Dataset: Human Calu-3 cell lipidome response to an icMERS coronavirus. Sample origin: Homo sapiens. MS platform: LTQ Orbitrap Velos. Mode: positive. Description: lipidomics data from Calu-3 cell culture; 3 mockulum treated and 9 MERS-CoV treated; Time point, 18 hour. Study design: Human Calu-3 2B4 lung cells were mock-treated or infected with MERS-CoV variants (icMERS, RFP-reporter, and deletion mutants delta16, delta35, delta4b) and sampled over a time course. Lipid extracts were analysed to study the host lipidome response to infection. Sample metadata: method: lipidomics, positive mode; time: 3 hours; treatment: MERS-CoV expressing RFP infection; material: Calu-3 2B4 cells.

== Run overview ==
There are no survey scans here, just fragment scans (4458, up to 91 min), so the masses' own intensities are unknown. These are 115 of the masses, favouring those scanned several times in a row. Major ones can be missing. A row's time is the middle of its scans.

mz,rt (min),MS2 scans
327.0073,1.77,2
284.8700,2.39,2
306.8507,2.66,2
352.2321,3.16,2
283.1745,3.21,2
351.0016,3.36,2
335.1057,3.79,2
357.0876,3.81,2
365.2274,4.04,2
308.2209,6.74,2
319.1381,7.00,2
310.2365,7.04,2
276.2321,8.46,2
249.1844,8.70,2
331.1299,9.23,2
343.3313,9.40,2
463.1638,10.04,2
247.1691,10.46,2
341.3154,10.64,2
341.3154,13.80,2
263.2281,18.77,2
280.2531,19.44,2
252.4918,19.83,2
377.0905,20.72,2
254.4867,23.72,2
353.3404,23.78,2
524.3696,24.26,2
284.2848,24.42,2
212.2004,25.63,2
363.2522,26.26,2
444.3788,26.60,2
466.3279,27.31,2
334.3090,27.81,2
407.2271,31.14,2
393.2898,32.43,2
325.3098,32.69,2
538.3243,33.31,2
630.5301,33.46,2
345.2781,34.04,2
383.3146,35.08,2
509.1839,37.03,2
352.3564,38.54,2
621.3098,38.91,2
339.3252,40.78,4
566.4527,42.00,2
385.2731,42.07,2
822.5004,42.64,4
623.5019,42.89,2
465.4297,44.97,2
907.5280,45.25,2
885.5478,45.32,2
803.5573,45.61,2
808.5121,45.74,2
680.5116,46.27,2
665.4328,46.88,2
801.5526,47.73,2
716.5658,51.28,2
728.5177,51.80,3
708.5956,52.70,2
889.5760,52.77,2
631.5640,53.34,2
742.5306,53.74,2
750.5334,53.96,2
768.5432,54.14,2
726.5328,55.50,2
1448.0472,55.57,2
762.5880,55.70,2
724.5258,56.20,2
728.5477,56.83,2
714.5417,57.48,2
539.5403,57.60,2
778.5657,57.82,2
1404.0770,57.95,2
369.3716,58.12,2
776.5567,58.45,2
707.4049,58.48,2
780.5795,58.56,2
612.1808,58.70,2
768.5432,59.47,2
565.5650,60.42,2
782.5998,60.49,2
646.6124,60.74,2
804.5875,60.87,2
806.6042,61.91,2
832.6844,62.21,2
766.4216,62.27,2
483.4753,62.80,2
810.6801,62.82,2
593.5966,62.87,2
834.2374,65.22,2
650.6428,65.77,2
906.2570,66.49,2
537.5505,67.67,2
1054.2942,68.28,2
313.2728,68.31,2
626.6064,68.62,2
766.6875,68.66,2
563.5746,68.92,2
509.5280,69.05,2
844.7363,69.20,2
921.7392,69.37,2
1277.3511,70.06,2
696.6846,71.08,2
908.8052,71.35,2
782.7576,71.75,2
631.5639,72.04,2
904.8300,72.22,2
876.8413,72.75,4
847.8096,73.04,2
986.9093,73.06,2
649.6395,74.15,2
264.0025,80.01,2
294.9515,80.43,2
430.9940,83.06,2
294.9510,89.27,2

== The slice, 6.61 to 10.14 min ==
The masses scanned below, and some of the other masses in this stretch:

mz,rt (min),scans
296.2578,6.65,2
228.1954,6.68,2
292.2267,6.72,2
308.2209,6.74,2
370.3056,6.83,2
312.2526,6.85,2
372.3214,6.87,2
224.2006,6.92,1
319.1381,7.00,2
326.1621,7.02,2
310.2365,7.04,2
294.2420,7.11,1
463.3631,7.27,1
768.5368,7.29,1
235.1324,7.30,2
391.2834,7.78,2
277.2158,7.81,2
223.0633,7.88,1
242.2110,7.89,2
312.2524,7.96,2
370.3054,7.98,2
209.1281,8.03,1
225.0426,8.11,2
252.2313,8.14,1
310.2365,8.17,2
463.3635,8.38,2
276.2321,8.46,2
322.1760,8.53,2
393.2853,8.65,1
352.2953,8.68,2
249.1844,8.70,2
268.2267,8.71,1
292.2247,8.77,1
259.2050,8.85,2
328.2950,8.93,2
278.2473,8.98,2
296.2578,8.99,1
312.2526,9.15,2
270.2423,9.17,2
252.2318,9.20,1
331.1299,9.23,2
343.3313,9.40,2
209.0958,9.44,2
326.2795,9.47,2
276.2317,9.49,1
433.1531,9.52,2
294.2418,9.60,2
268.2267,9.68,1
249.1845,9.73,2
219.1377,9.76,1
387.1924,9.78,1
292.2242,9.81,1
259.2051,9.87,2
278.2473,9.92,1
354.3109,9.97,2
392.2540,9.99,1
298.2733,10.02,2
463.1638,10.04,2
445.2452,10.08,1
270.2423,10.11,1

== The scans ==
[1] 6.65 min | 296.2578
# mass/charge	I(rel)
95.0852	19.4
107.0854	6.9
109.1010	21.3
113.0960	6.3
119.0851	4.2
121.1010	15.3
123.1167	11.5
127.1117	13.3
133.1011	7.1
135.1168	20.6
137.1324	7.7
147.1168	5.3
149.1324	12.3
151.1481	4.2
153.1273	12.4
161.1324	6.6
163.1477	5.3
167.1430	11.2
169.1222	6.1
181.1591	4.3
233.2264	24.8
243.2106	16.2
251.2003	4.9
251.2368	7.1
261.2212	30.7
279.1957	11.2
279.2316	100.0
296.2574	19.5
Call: The ion is C18H34NO2+. Estimated probability 1.00.
Peak assignments: 95.0852: C7H11+; 107.0854: C8H11+ (C10H23NO2 lost); 109.1010: C8H13+ (C10H21NO2 lost); 113.0960: C7H13O+ (C11H21NO lost); 119.0851: C9H11+; 121.1010: C9H13+ (C9H21NO2 lost); 123.1167: C9H15+ (C9H19NO2 lost); 127.1117: C8H15O+ (C10H19NO lost); 133.1011: C10H13+; 135.1168: C10H15+ (C8H19NO2 lost); 137.1324: C10H17+ (C8H17NO2 lost); 147.1168: C11H15+; 149.1324: C11H17+ (C7H17NO2 lost); 151.1481: C11H19+ (C7H15NO2 lost); 153.1273: C10H17O+ (C8H17NO lost); 161.1324: C12H17+; 163.1477: C12H19+ (C6H15NO2 lost); 167.1430: C11H19O+ (C7H15NO lost); 169.1222: C10H17O2+ (C8H17N lost); 181.1591: C12H21O+ (C6H13NO lost); 233.2264: C17H29+ (CH5NO2 lost); 243.2106: C18H27+ (2 H2O + NH3 lost); 251.2003: C16H27O2+ (C2H7N lost); 251.2368: C17H31O+ (CH3NO lost); 261.2212: C18H29O+ (H2O + NH3 lost); 279.2316: C18H31O2+ (NH3 lost); 296.2574: C18H34NO2+ precursor

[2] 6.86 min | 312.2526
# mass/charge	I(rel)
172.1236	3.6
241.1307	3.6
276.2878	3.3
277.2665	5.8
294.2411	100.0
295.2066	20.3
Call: The ion is C18H34NO3+. Another ion of the same compound would help confirm this. Estimated probability 0.92.
Peak assignments: 294.2411: C18H32NO2+ (H2O lost)

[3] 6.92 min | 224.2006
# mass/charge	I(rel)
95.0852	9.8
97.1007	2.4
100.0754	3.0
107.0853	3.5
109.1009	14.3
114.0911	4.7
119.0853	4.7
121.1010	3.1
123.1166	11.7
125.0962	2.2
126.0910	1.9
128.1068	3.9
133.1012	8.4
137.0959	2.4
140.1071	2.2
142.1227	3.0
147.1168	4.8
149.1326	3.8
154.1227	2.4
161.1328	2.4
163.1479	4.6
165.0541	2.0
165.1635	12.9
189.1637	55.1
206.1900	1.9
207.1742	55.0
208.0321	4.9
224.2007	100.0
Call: The ion is C14H26NO+. Estimated probability 0.99.
Peak assignments: 95.0852: C7H11+ (C7H15NO lost); 97.1007: C7H13+ (C7H13NO lost); 100.0754: C5H10NO+ (C9H16 lost); 107.0853: C8H11+ (C6H15NO lost); 109.1009: C8H13+ (C6H13NO lost); 114.0911: C6H12NO+ (C8H14 lost); 119.0853: C9H11+; 121.1010: C9H13+ (C5H13NO lost); 123.1166: C9H15+ (C5H11NO lost); 128.1068: C7H14NO+ (C7H12 lost); 137.0959: C9H13O+ (C5H13N lost); 140.1071: C8H14NO+ (C6H12 lost); 142.1227: C8H16NO+ (C6H10 lost); 147.1168: C11H15+; 149.1326: C11H17+ (C3H9NO lost); 154.1227: C9H16NO+ (C5H10 lost); 161.1328: C12H17+; 163.1479: C12H19+ (C2H7NO lost); 165.1635: C12H21+ (C2H5NO lost); 189.1637: C14H21+ (H2O + NH3 lost); 207.1742: C14H23O+ (NH3 lost); 224.2007: C14H26NO+ precursor

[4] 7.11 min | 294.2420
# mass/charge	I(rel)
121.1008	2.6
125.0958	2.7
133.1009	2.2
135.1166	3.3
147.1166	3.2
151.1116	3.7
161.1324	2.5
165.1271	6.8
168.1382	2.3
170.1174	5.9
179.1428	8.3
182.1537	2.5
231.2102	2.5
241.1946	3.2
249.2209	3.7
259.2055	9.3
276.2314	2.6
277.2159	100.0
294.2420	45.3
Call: The ion is C18H32NO2+. Estimated probability 1.00.
Peak assignments: 165.1271: C11H17O+ (C7H15NO lost); 170.1174: C9H16NO2+ (C9H16 lost); 179.1428: C12H19O+ (C6H13NO lost); 259.2055: C18H27O+ (H2O + NH3 lost); 277.2159: C18H29O2+ (NH3 lost); 294.2420: C18H32NO2+ precursor

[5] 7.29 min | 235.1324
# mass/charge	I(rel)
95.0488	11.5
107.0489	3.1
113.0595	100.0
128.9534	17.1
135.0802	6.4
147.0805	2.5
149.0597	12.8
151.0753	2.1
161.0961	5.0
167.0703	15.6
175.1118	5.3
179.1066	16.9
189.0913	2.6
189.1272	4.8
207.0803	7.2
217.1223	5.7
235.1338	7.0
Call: The ion is C14H19O3+. Estimated probability 0.99.
Peak assignments: 95.0488: C6H7O+ (C8H12O2 lost); 113.0595: C6H9O2+ (C8H10O lost); 135.0802: C9H11O+ (C5H8O2 lost); 149.0597: C9H9O2+ (C5H10O lost); 161.0961: C11H13O+ (C3H6O2 lost); 167.0703: C9H11O3+ (C5H8 lost); 175.1118: C12H15O+ (C2H4O2 lost); 179.1066: C11H15O2+ (C3H4O lost); 189.1272: C13H17O+ (CH2O2 lost); 217.1223: C14H17O2+ (H2O lost); 235.1338: C14H19O3+ precursor

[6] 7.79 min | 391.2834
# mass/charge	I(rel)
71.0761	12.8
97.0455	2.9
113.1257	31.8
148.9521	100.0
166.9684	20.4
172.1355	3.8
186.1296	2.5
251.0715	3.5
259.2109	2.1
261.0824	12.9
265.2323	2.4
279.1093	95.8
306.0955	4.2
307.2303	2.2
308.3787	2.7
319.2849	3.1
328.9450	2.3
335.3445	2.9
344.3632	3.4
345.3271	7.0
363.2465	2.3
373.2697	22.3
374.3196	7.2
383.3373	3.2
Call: Best ion formula, uncertain: C24H39O4+. Much of the strong signal is not assigned to this ion.

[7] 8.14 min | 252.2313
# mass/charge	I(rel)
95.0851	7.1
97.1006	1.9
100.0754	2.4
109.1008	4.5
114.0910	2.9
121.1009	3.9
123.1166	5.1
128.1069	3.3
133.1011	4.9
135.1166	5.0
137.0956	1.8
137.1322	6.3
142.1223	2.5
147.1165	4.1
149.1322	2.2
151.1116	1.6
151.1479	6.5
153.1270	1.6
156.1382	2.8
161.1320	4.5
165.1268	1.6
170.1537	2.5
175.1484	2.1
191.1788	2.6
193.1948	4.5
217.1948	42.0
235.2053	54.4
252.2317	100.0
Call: The ion is C16H30NO+. Estimated probability 0.98. Class: Fatty Acyls.
Peak assignments: 95.0851: C7H11+ (C9H19NO lost); 100.0754: C5H10NO+ (C11H20 lost); 109.1008: C8H13+ (C8H17NO lost); 114.0910: C6H12NO+ (C10H18 lost); 121.1009: C9H13+ (C7H17NO lost); 123.1166: C9H15+ (C7H15NO lost); 128.1069: C7H14NO+ (C9H16 lost); 133.1011: C10H13+; 135.1166: C10H15+ (C6H15NO lost); 137.1322: C10H17+ (C6H13NO lost); 142.1223: C8H16NO+ (C8H14 lost); 149.1322: C11H17+ (C5H13NO lost); 151.1479: C11H19+ (C5H11NO lost); 156.1382: C9H18NO+ (C7H12 lost); 170.1537: C10H20NO+ (C6H10 lost); 191.1788: C14H23+ (C2H7NO lost); 193.1948: C14H25+ (C2H5NO lost); 217.1948: C16H25+ (H2O + NH3 lost); 235.2053: C16H27O+ (NH3 lost); 252.2317: C16H30NO+ precursor

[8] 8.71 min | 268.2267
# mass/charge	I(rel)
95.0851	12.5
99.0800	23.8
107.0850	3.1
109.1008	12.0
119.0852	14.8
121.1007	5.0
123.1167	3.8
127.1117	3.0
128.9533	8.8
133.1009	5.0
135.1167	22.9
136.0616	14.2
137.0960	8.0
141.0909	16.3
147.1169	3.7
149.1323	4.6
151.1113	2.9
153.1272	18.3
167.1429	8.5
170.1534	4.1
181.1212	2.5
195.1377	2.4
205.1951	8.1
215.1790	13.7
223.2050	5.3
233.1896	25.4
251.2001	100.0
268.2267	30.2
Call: The ion is C16H30NO2+. Estimated probability 0.99.
Peak assignments: 95.0851: C7H11+ (C9H19NO2 lost); 99.0800: C6H11O+ (C10H19NO lost); 109.1008: C8H13+ (C8H17NO2 lost); 119.0852: C9H11+; 121.1007: C9H13+ (C7H17NO2 lost); 133.1009: C10H13+; 135.1167: C10H15+ (C6H15NO2 lost); 137.0960: C9H13O+ (C7H17NO lost); 141.0909: C8H13O2+ (C8H17N lost); 149.1323: C11H17+ (C5H13NO2 lost); 153.1272: C10H17O+ (C6H13NO lost); 167.1429: C11H19O+ (C5H11NO lost); 170.1534: C10H20NO+ (C6H10O lost); 205.1951: C15H25+ (CH5NO2 lost); 215.1790: C16H23+ (2 H2O + NH3 lost); 223.2050: C15H27O+ (CH3NO lost); 233.1896: C16H25O+ (H2O + NH3 lost); 251.2001: C16H27O2+ (NH3 lost); 268.2267: C16H30NO2+ precursor

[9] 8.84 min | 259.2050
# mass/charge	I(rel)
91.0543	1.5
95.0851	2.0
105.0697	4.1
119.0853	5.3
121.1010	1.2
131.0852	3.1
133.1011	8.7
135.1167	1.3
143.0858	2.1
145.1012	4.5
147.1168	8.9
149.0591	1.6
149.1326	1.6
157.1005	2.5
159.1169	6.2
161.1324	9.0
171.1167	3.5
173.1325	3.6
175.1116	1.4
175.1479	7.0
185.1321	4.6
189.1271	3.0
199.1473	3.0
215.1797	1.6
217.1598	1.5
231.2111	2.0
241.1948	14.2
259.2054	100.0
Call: The ion is C18H27O+. Estimated probability 1.00.
Peak assignments: 91.0543: C7H7+ (C11H20O lost); 95.0851: C7H11+ (C11H16O lost); 105.0697: C8H9+ (C10H18O lost); 119.0853: C9H11+ (C9H16O lost); 121.1010: C9H13+ (C9H14O lost); 131.0852: C10H11+ (C8H16O lost); 133.1011: C10H13+ (C8H14O lost); 135.1167: C10H15+ (C8H12O lost); 143.0858: C11H11+ (C7H16O lost); 145.1012: C11H13+ (C7H14O lost); 147.1168: C11H15+ (C7H12O lost); 149.1326: C11H17+ (C7H10O lost); 157.1005: C12H13+ (C6H14O lost); 159.1169: C12H15+ (C6H12O lost); 161.1324: C12H17+ (C6H10O lost); 171.1167: C13H15+ (C5H12O lost); 173.1325: C13H17+ (C5H10O lost); 175.1116: C12H15O+ (C6H12 lost); 175.1479: C13H19+ (C5H8O lost); 185.1321: C14H17+ (C4H10O lost); 189.1271: C13H17O+ (C5H10 lost); 199.1473: C15H19+ (C3H8O lost); 215.1797: C16H23+ (C2H4O lost); 231.2111: C17H27+ (CO lost); 241.1948: C18H25+ (H2O lost); 259.2054: C18H27O+ precursor

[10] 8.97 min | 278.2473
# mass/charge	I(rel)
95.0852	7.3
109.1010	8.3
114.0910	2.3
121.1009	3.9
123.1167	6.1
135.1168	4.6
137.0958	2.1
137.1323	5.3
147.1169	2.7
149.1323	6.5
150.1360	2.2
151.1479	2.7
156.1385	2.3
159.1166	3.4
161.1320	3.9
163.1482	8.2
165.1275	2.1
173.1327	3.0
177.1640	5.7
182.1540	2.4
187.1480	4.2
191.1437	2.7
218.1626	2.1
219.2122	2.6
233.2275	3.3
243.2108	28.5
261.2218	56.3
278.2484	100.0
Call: The ion is C18H32NO+. Estimated probability 0.98.
Peak assignments: 95.0852: C7H11+ (C11H21NO lost); 109.1010: C8H13+ (C10H19NO lost); 114.0910: C6H12NO+ (C12H20 lost); 121.1009: C9H13+ (C9H19NO lost); 123.1167: C9H15+ (C9H17NO lost); 135.1168: C10H15+ (C8H17NO lost); 137.1323: C10H17+ (C8H15NO lost); 147.1169: C11H15+ (C7H17NO lost); 149.1323: C11H17+ (C7H15NO lost); 151.1479: C11H19+ (C7H13NO lost); 156.1385: C9H18NO+ (C9H14 lost); 161.1320: C12H17+ (C6H15NO lost); 163.1482: C12H19+ (C6H13NO lost); 177.1640: C13H21+ (C5H11NO lost); 182.1540: C11H20NO+ (C7H12 lost); 191.1437: C13H19O+ (C5H13N lost); 243.2108: C18H27+ (H2O + NH3 lost); 261.2218: C18H29O+ (NH3 lost); 278.2484: C18H32NO+ precursor

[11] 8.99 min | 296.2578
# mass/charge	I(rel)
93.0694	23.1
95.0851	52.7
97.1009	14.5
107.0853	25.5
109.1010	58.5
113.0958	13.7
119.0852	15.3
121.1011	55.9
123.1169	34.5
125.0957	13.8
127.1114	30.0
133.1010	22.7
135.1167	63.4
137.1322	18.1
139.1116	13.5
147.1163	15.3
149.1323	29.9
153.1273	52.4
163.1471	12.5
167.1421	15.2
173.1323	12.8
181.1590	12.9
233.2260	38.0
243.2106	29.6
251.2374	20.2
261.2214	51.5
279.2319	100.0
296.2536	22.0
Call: The ion is C18H34NO2+. Estimated probability 1.00.
Peak assignments: 93.0694: C7H9+; 95.0851: C7H11+; 97.1009: C7H13+ (C11H21NO2 lost); 107.0853: C8H11+ (C10H23NO2 lost); 109.1010: C8H13+ (C10H21NO2 lost); 113.0958: C7H13O+ (C11H21NO lost); 119.0852: C9H11+; 121.1011: C9H13+ (C9H21NO2 lost); 123.1169: C9H15+ (C9H19NO2 lost); 125.0957: C8H13O+ (C10H21NO lost); 127.1114: C8H15O+ (C10H19NO lost); 133.1010: C10H13+; 135.1167: C10H15+ (C8H19NO2 lost); 137.1322: C10H17+ (C8H17NO2 lost); 139.1116: C9H15O+ (C9H19NO lost); 147.1163: C11H15+; 149.1323: C11H17+ (C7H17NO2 lost); 153.1273: C10H17O+ (C8H17NO lost); 163.1471: C12H19+ (C6H15NO2 lost); 167.1421: C11H19O+ (C7H15NO lost); 181.1590: C12H21O+ (C6H13NO lost); 233.2260: C17H29+ (CH5NO2 lost); 243.2106: C18H27+ (2 H2O + NH3 lost); 251.2374: C17H31O+ (CH3NO lost); 261.2214: C18H29O+ (H2O + NH3 lost); 279.2319: C18H31O2+ (NH3 lost)

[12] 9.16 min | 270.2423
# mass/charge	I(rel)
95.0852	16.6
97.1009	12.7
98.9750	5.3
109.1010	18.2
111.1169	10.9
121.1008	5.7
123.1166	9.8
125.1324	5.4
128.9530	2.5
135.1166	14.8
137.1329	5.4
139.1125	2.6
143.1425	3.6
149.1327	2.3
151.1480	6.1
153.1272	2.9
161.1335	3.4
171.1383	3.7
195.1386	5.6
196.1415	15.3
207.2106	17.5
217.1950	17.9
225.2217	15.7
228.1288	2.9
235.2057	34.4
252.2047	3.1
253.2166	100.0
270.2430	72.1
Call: The ion is C16H32NO2+. Estimated probability 0.99.
Peak assignments: 95.0852: C7H11+ (C9H21NO2 lost); 97.1009: C7H13+ (C9H19NO2 lost); 109.1010: C8H13+ (C8H19NO2 lost); 111.1169: C8H15+ (C8H17NO2 lost); 121.1008: C9H13+; 123.1166: C9H15+ (C7H17NO2 lost); 125.1324: C9H17+ (C7H15NO2 lost); 135.1166: C10H15+; 137.1329: C10H17+ (C6H15NO2 lost); 151.1480: C11H19+ (C5H13NO2 lost); 207.2106: C15H27+ (CH5NO2 lost); 217.1950: C16H25+ (2 H2O + NH3 lost); 225.2217: C15H29O+ (CH3NO lost); 235.2057: C16H27O+ (H2O + NH3 lost); 253.2166: C16H29O2+ (NH3 lost); 270.2430: C16H32NO2+ precursor

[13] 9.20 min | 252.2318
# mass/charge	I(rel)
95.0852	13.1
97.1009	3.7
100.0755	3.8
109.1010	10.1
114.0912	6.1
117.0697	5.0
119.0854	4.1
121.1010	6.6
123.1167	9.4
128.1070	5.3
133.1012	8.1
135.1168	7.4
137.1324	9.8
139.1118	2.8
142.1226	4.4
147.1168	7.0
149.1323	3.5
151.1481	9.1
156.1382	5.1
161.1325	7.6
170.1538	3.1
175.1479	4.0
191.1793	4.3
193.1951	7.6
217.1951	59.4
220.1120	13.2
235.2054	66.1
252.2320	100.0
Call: The ion is C16H30NO+. Estimated probability 0.98. Class: Fatty Acyls.
Peak assignments: 95.0852: C7H11+ (C9H19NO lost); 97.1009: C7H13+ (C9H17NO lost); 100.0755: C5H10NO+ (C11H20 lost); 109.1010: C8H13+ (C8H17NO lost); 114.0912: C6H12NO+ (C10H18 lost); 117.0697: C9H9+; 119.0854: C9H11+; 121.1010: C9H13+ (C7H17NO lost); 123.1167: C9H15+ (C7H15NO lost); 128.1070: C7H14NO+ (C9H16 lost); 133.1012: C10H13+; 135.1168: C10H15+ (C6H15NO lost); 137.1324: C10H17+ (C6H13NO lost); 139.1118: C9H15O+ (C7H15N lost); 142.1226: C8H16NO+ (C8H14 lost); 149.1323: C11H17+ (C5H13NO lost); 151.1481: C11H19+ (C5H11NO lost); 156.1382: C9H18NO+ (C7H12 lost); 170.1538: C10H20NO+ (C6H10 lost); 175.1479: C13H19+; 191.1793: C14H23+ (C2H7NO lost); 193.1951: C14H25+ (C2H5NO lost); 217.1951: C16H25+ (H2O + NH3 lost); 235.2054: C16H27O+ (NH3 lost); 252.2320: C16H30NO+ precursor

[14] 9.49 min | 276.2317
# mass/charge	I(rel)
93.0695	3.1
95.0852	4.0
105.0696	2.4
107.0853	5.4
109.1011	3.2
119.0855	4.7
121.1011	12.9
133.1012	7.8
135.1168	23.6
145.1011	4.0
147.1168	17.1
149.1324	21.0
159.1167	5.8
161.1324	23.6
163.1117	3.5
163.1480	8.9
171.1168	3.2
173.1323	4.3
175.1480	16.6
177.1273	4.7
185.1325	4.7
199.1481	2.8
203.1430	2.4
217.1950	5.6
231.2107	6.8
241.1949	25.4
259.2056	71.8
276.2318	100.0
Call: The ion is C18H30NO+. Estimated probability 0.98.
Peak assignments: 93.0695: C7H9+ (C11H21NO lost); 95.0852: C7H11+ (C11H19NO lost); 107.0853: C8H11+ (C10H19NO lost); 109.1011: C8H13+ (C10H17NO lost); 119.0855: C9H11+ (C9H19NO lost); 121.1011: C9H13+ (C9H17NO lost); 133.1012: C10H13+ (C8H17NO lost); 135.1168: C10H15+ (C8H15NO lost); 145.1011: C11H13+ (C7H17NO lost); 147.1168: C11H15+ (C7H15NO lost); 149.1324: C11H17+ (C7H13NO lost); 159.1167: C12H15+ (C6H15NO lost); 161.1324: C12H17+ (C6H13NO lost); 163.1117: C11H15O+ (C7H15N lost); 163.1480: C12H19+ (C6H11NO lost); 173.1323: C13H17+ (C5H13NO lost); 175.1480: C13H19+ (C5H11NO lost); 177.1273: C12H17O+ (C6H13N lost); 217.1950: C16H25+ (C2H5NO lost); 231.2107: C17H27+ (CH3NO lost); 241.1949: C18H25+ (H2O + NH3 lost); 259.2056: C18H27O+ (NH3 lost); 276.2318: C18H30NO+ precursor

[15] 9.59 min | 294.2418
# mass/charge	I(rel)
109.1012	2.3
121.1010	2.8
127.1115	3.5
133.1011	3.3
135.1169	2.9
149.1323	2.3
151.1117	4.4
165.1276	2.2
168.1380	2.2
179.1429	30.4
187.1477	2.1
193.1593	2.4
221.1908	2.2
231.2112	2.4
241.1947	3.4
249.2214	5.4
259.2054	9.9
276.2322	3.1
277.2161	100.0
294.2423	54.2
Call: The ion is C18H32NO2+. Estimated probability 1.00.
Peak assignments: 151.1117: C10H15O+ (C8H17NO lost); 179.1429: C12H19O+ (C6H13NO lost); 249.2214: C17H29O+ (CH3NO lost); 259.2054: C18H27O+ (H2O + NH3 lost); 277.2161: C18H29O2+ (NH3 lost); 294.2423: C18H32NO2+ precursor

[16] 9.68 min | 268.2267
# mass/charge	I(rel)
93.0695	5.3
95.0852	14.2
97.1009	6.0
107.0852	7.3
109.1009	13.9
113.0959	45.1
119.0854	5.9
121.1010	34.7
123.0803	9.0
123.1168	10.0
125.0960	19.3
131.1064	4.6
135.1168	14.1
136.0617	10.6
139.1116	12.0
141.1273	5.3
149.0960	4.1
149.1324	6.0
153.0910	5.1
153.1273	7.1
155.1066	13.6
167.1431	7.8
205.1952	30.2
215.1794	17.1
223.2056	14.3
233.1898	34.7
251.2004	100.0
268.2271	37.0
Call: The ion is C16H30NO2+. Estimated probability 0.98.
Peak assignments: 93.0695: C7H9+ (C9H21NO2 lost); 95.0852: C7H11+ (C9H19NO2 lost); 97.1009: C7H13+ (C9H17NO2 lost); 107.0852: C8H11+ (C8H19NO2 lost); 109.1009: C8H13+ (C8H17NO2 lost); 113.0959: C7H13O+ (C9H17NO lost); 119.0854: C9H11+; 121.1010: C9H13+ (C7H17NO2 lost); 123.0803: C8H11O+ (C8H19NO lost); 123.1168: C9H15+ (C7H15NO2 lost); 125.0960: C8H13O+ (C8H17NO lost); 131.1064: C7H15O2+ (C9H15N lost); 135.1168: C10H15+ (C6H15NO2 lost); 139.1116: C9H15O+ (C7H15NO lost); 141.1273: C9H17O+ (C7H13NO lost); 149.1324: C11H17+ (C5H13NO2 lost); 153.0910: C9H13O2+ (C7H17N lost); 153.1273: C10H17O+ (C6H13NO lost); 155.1066: C9H15O2+ (C7H15N lost); 167.1431: C11H19O+ (C5H11NO lost); 205.1952: C15H25+ (CH5NO2 lost); 215.1794: C16H23+ (2 H2O + NH3 lost); 223.2056: C15H27O+ (CH3NO lost); 233.1898: C16H25O+ (H2O + NH3 lost); 251.2004: C16H27O2+ (NH3 lost); 268.2271: C16H30NO2+ precursor

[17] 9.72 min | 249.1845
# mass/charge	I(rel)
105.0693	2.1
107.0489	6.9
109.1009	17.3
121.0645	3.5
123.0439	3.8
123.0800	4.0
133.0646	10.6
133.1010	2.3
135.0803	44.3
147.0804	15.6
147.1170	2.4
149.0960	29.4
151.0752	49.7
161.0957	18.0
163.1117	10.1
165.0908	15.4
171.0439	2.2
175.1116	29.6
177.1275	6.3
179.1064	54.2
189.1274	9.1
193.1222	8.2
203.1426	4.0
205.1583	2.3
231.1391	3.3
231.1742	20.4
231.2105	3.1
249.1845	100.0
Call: The ion is C16H25O2+. Estimated probability 1.00.
Peak assignments: 107.0489: C7H7O+ (C9H18O lost); 109.1009: C8H13+ (C8H12O2 lost); 121.0645: C8H9O+ (C8H16O lost); 123.0439: C7H7O2+ (C9H18 lost); 123.0800: C8H11O+ (C8H14O lost); 133.0646: C9H9O+ (C7H16O lost); 133.1010: C10H13+ (C6H12O2 lost); 135.0803: C9H11O+ (C7H14O lost); 147.0804: C10H11O+ (C6H14O lost); 147.1170: C11H15+ (C5H10O2 lost); 149.0960: C10H13O+ (C6H12O lost); 151.0752: C9H11O2+ (C7H14 lost); 161.0957: C11H13O+ (C5H12O lost); 163.1117: C11H15O+ (C5H10O lost); 165.0908: C10H13O2+ (C6H12 lost); 175.1116: C12H15O+ (C4H10O lost); 177.1275: C12H17O+ (C4H8O lost); 179.1064: C11H15O2+ (C5H10 lost); 189.1274: C13H17O+ (C3H8O lost); 193.1222: C12H17O2+ (C4H8 lost); 203.1426: C14H19O+ (C2H6O lost); 205.1583: C14H21O+ (C2H4O lost); 231.1742: C16H23O+ (H2O lost); 249.1845: C16H25O2+ precursor

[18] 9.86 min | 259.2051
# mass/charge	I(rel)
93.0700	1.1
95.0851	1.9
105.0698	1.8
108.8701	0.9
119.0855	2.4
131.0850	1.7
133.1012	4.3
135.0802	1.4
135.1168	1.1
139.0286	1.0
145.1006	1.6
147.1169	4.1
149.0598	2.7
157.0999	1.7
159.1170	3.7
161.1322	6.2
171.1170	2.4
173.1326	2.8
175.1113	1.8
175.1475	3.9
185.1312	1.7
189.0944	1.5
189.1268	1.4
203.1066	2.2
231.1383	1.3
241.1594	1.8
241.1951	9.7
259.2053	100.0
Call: The ion is C18H27O+. Estimated probability 1.00.
Peak assignments: 93.0700: C7H9+ (C11H18O lost); 95.0851: C7H11+ (C11H16O lost); 105.0698: C8H9+ (C10H18O lost); 119.0855: C9H11+ (C9H16O lost); 131.0850: C10H11+ (C8H16O lost); 133.1012: C10H13+ (C8H14O lost); 135.0802: C9H11O+ (C9H16 lost); 135.1168: C10H15+ (C8H12O lost); 145.1006: C11H13+ (C7H14O lost); 147.1169: C11H15+ (C7H12O lost); 159.1170: C12H15+ (C6H12O lost); 161.1322: C12H17+ (C6H10O lost); 171.1170: C13H15+ (C5H12O lost); 173.1326: C13H17+ (C5H10O lost); 175.1113: C12H15O+ (C6H12 lost); 175.1475: C13H19+ (C5H8O lost); 185.1312: C14H17+ (C4H10O lost); 189.1268: C13H17O+ (C5H10 lost); 241.1951: C18H25+ (H2O lost); 259.2053: C18H27O+ precursor

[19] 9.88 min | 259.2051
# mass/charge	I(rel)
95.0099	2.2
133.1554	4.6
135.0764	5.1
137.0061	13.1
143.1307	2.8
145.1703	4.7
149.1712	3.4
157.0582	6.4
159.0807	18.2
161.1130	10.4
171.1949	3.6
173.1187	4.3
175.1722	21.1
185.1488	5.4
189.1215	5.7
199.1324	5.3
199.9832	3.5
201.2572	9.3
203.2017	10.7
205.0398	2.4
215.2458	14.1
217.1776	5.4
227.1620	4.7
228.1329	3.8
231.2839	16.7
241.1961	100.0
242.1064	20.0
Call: Best ion formula, uncertain: C18H27O+. A better scan would help confirm this.

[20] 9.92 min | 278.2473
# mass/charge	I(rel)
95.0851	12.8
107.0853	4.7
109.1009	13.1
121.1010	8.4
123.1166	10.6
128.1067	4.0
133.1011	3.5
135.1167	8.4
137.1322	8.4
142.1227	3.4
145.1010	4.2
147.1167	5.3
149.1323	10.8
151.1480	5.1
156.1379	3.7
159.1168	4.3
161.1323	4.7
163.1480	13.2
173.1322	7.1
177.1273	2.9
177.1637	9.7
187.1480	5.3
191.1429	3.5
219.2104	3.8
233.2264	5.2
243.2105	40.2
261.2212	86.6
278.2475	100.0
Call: The ion is C18H32NO+. Estimated probability 0.98.
Peak assignments: 95.0851: C7H11+ (C11H21NO lost); 107.0853: C8H11+ (C10H21NO lost); 109.1009: C8H13+ (C10H19NO lost); 121.1010: C9H13+ (C9H19NO lost); 123.1166: C9H15+ (C9H17NO lost); 128.1067: C7H14NO+ (C11H18 lost); 133.1011: C10H13+ (C8H19NO lost); 135.1167: C10H15+ (C8H17NO lost); 137.1322: C10H17+ (C8H15NO lost); 145.1010: C11H13+; 147.1167: C11H15+ (C7H17NO lost); 149.1323: C11H17+ (C7H15NO lost); 151.1480: C11H19+ (C7H13NO lost); 156.1379: C9H18NO+ (C9H14 lost); 161.1323: C12H17+ (C6H15NO lost); 163.1480: C12H19+ (C6H13NO lost); 177.1637: C13H21+ (C5H11NO lost); 191.1429: C13H19O+ (C5H13N lost); 219.2104: C16H27+ (C2H5NO lost); 233.2264: C17H29+ (CH3NO lost); 243.2105: C18H27+ (H2O + NH3 lost); 261.2212: C18H29O+ (NH3 lost); 278.2475: C18H32NO+ precursor

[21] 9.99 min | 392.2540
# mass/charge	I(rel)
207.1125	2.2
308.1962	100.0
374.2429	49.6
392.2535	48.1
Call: Likely formula C21H33N3O4 ([M+H]+, ion C21H34N3O4+). Estimated probability 0.99.
Peak assignments: 308.1962: C16H26N3O3+ (C5H8O lost); 374.2429: C21H32N3O3+ (H2O lost); 392.2535: C21H34N3O4+ precursor
Possible structures for C21H33N3O4 [M+H]+ (probability): CC(C)(C)C(=O)Nc1cc(NC(=O)C(C)(C)C)c(O)c(NC(=O)C(C)(C)C)c1 (in silico), p=4%; CC(C)CC(=O)Nc1cc(NC(=O)CC(C)C)c(O)c(NC(=O)CC(C)C)c1 (in silico), p=4%; CCCCC(=O)Nc1cc(NC(=O)CCCC)c(O)c(NC(=O)CCCC)c1 (in silico), p=3%; not listed, p=89%

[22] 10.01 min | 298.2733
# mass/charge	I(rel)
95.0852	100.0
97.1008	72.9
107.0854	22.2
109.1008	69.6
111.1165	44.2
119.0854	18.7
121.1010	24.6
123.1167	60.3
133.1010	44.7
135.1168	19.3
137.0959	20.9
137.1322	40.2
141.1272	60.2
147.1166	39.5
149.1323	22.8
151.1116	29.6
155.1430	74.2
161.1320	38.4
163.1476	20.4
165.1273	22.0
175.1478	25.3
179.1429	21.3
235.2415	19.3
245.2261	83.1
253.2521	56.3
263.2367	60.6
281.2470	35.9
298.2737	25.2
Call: The ion is C18H36NO2+. Estimated probability 0.98.
Peak assignments: 95.0852: C7H11+; 97.1008: C7H13+; 107.0854: C8H11+; 109.1008: C8H13+ (C10H23NO2 lost); 111.1165: C8H15+ (C10H21NO2 lost); 119.0854: C9H11+; 121.1010: C9H13+; 123.1167: C9H15+ (C9H21NO2 lost); 133.1010: C10H13+; 135.1168: C10H15+; 137.0959: C9H13O+; 137.1322: C10H17+ (C8H19NO2 lost); 141.1272: C9H17O+ (C9H19NO lost); 147.1166: C11H15+; 149.1323: C11H17+; 151.1116: C10H15O+; 155.1430: C10H19O+ (C8H17NO lost); 161.1320: C12H17+; 163.1476: C12H19+; 235.2415: C17H31+ (CH5NO2 lost); 245.2261: C18H29+ (2 H2O + NH3 lost); 253.2521: C17H33O+ (CH3NO lost); 263.2367: C18H31O+ (H2O + NH3 lost); 281.2470: C18H33O2+ (NH3 lost); 298.2737: C18H36NO2+ precursor

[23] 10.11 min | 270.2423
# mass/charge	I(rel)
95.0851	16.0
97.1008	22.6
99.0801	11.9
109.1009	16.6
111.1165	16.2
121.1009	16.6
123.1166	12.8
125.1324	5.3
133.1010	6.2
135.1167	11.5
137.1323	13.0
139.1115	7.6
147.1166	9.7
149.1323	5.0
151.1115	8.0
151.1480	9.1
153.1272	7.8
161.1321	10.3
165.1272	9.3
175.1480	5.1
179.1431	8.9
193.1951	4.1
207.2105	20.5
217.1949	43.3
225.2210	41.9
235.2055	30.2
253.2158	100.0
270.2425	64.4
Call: The ion is C16H32NO2+. Estimated probability 0.99.
Peak assignments: 95.0851: C7H11+ (C9H21NO2 lost); 97.1008: C7H13+ (C9H19NO2 lost); 99.0801: C6H11O+ (C10H21NO lost); 109.1009: C8H13+ (C8H19NO2 lost); 111.1165: C8H15+ (C8H17NO2 lost); 121.1009: C9H13+; 123.1166: C9H15+ (C7H17NO2 lost); 125.1324: C9H17+ (C7H15NO2 lost); 133.1010: C10H13+; 135.1167: C10H15+; 137.1323: C10H17+ (C6H15NO2 lost); 139.1115: C9H15O+ (C7H17NO lost); 147.1166: C11H15+; 151.1480: C11H19+ (C5H13NO2 lost); 153.1272: C10H17O+ (C6H15NO lost); 175.1480: C13H19+; 193.1951: C14H25+ (C2H7NO2 lost); 207.2105: C15H27+ (CH5NO2 lost); 217.1949: C16H25+ (2 H2O + NH3 lost); 225.2210: C15H29O+ (CH3NO lost); 235.2055: C16H27O+ (H2O + NH3 lost); 253.2158: C16H29O2+ (NH3 lost); 270.2425: C16H32NO2+ precursor

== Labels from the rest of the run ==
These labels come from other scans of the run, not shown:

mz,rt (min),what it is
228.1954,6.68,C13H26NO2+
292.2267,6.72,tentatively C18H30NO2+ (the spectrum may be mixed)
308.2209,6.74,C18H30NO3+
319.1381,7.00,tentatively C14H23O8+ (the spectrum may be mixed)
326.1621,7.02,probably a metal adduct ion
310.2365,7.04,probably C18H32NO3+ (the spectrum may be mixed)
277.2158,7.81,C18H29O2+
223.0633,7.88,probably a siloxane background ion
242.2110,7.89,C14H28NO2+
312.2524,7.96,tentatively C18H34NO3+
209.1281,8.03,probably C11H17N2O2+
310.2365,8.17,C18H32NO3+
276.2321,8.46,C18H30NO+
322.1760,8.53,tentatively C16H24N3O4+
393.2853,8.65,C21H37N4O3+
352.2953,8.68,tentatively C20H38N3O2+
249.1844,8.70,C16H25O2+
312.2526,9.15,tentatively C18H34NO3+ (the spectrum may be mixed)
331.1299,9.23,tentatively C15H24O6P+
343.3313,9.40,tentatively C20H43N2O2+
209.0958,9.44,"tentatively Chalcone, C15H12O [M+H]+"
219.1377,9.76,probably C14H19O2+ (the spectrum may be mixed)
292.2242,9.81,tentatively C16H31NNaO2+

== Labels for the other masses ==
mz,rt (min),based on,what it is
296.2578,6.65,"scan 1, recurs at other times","C18H34NO2+ (perhaps background, or a peak's tail)"
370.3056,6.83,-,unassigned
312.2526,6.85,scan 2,probably C18H34NO3+
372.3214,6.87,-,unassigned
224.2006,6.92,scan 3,C14H26NO+
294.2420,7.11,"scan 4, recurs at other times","C18H32NO2+ (perhaps background, or a peak's tail)"
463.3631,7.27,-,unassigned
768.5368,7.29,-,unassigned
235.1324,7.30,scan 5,C14H19O3+
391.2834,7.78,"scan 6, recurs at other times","tentatively C24H39O4+ (the spectrum may be mixed) (perhaps background, or a peak's tail)"
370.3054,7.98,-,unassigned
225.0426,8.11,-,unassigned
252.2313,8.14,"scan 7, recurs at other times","C16H30NO+ (perhaps background, or a peak's tail)"
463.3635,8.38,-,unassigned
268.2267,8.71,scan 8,C16H30NO2+
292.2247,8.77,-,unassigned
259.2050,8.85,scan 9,C18H27O+
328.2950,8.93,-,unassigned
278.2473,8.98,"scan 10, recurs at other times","C18H32NO+ (perhaps background, or a peak's tail)"
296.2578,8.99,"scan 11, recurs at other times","C18H34NO2+ (perhaps background, or a peak's tail)"
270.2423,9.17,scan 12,C16H32NO2+
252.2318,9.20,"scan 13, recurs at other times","C16H30NO+ (perhaps background, or a peak's tail)"
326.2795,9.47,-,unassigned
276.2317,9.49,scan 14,C18H30NO+
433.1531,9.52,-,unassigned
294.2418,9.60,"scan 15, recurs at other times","C18H32NO2+ (perhaps background, or a peak's tail)"
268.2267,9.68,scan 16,C16H30NO2+
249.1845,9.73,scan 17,C16H25O2+
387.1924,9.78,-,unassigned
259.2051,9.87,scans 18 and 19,C18H27O+
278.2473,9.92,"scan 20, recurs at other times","C18H32NO+ (perhaps background, or a peak's tail)"
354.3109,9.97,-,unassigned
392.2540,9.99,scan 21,probably C21H33N3O4 [M+H]+
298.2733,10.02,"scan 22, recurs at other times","C18H36NO2+ (perhaps background, or a peak's tail)"
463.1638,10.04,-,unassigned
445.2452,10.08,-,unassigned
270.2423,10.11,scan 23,C16H32NO2+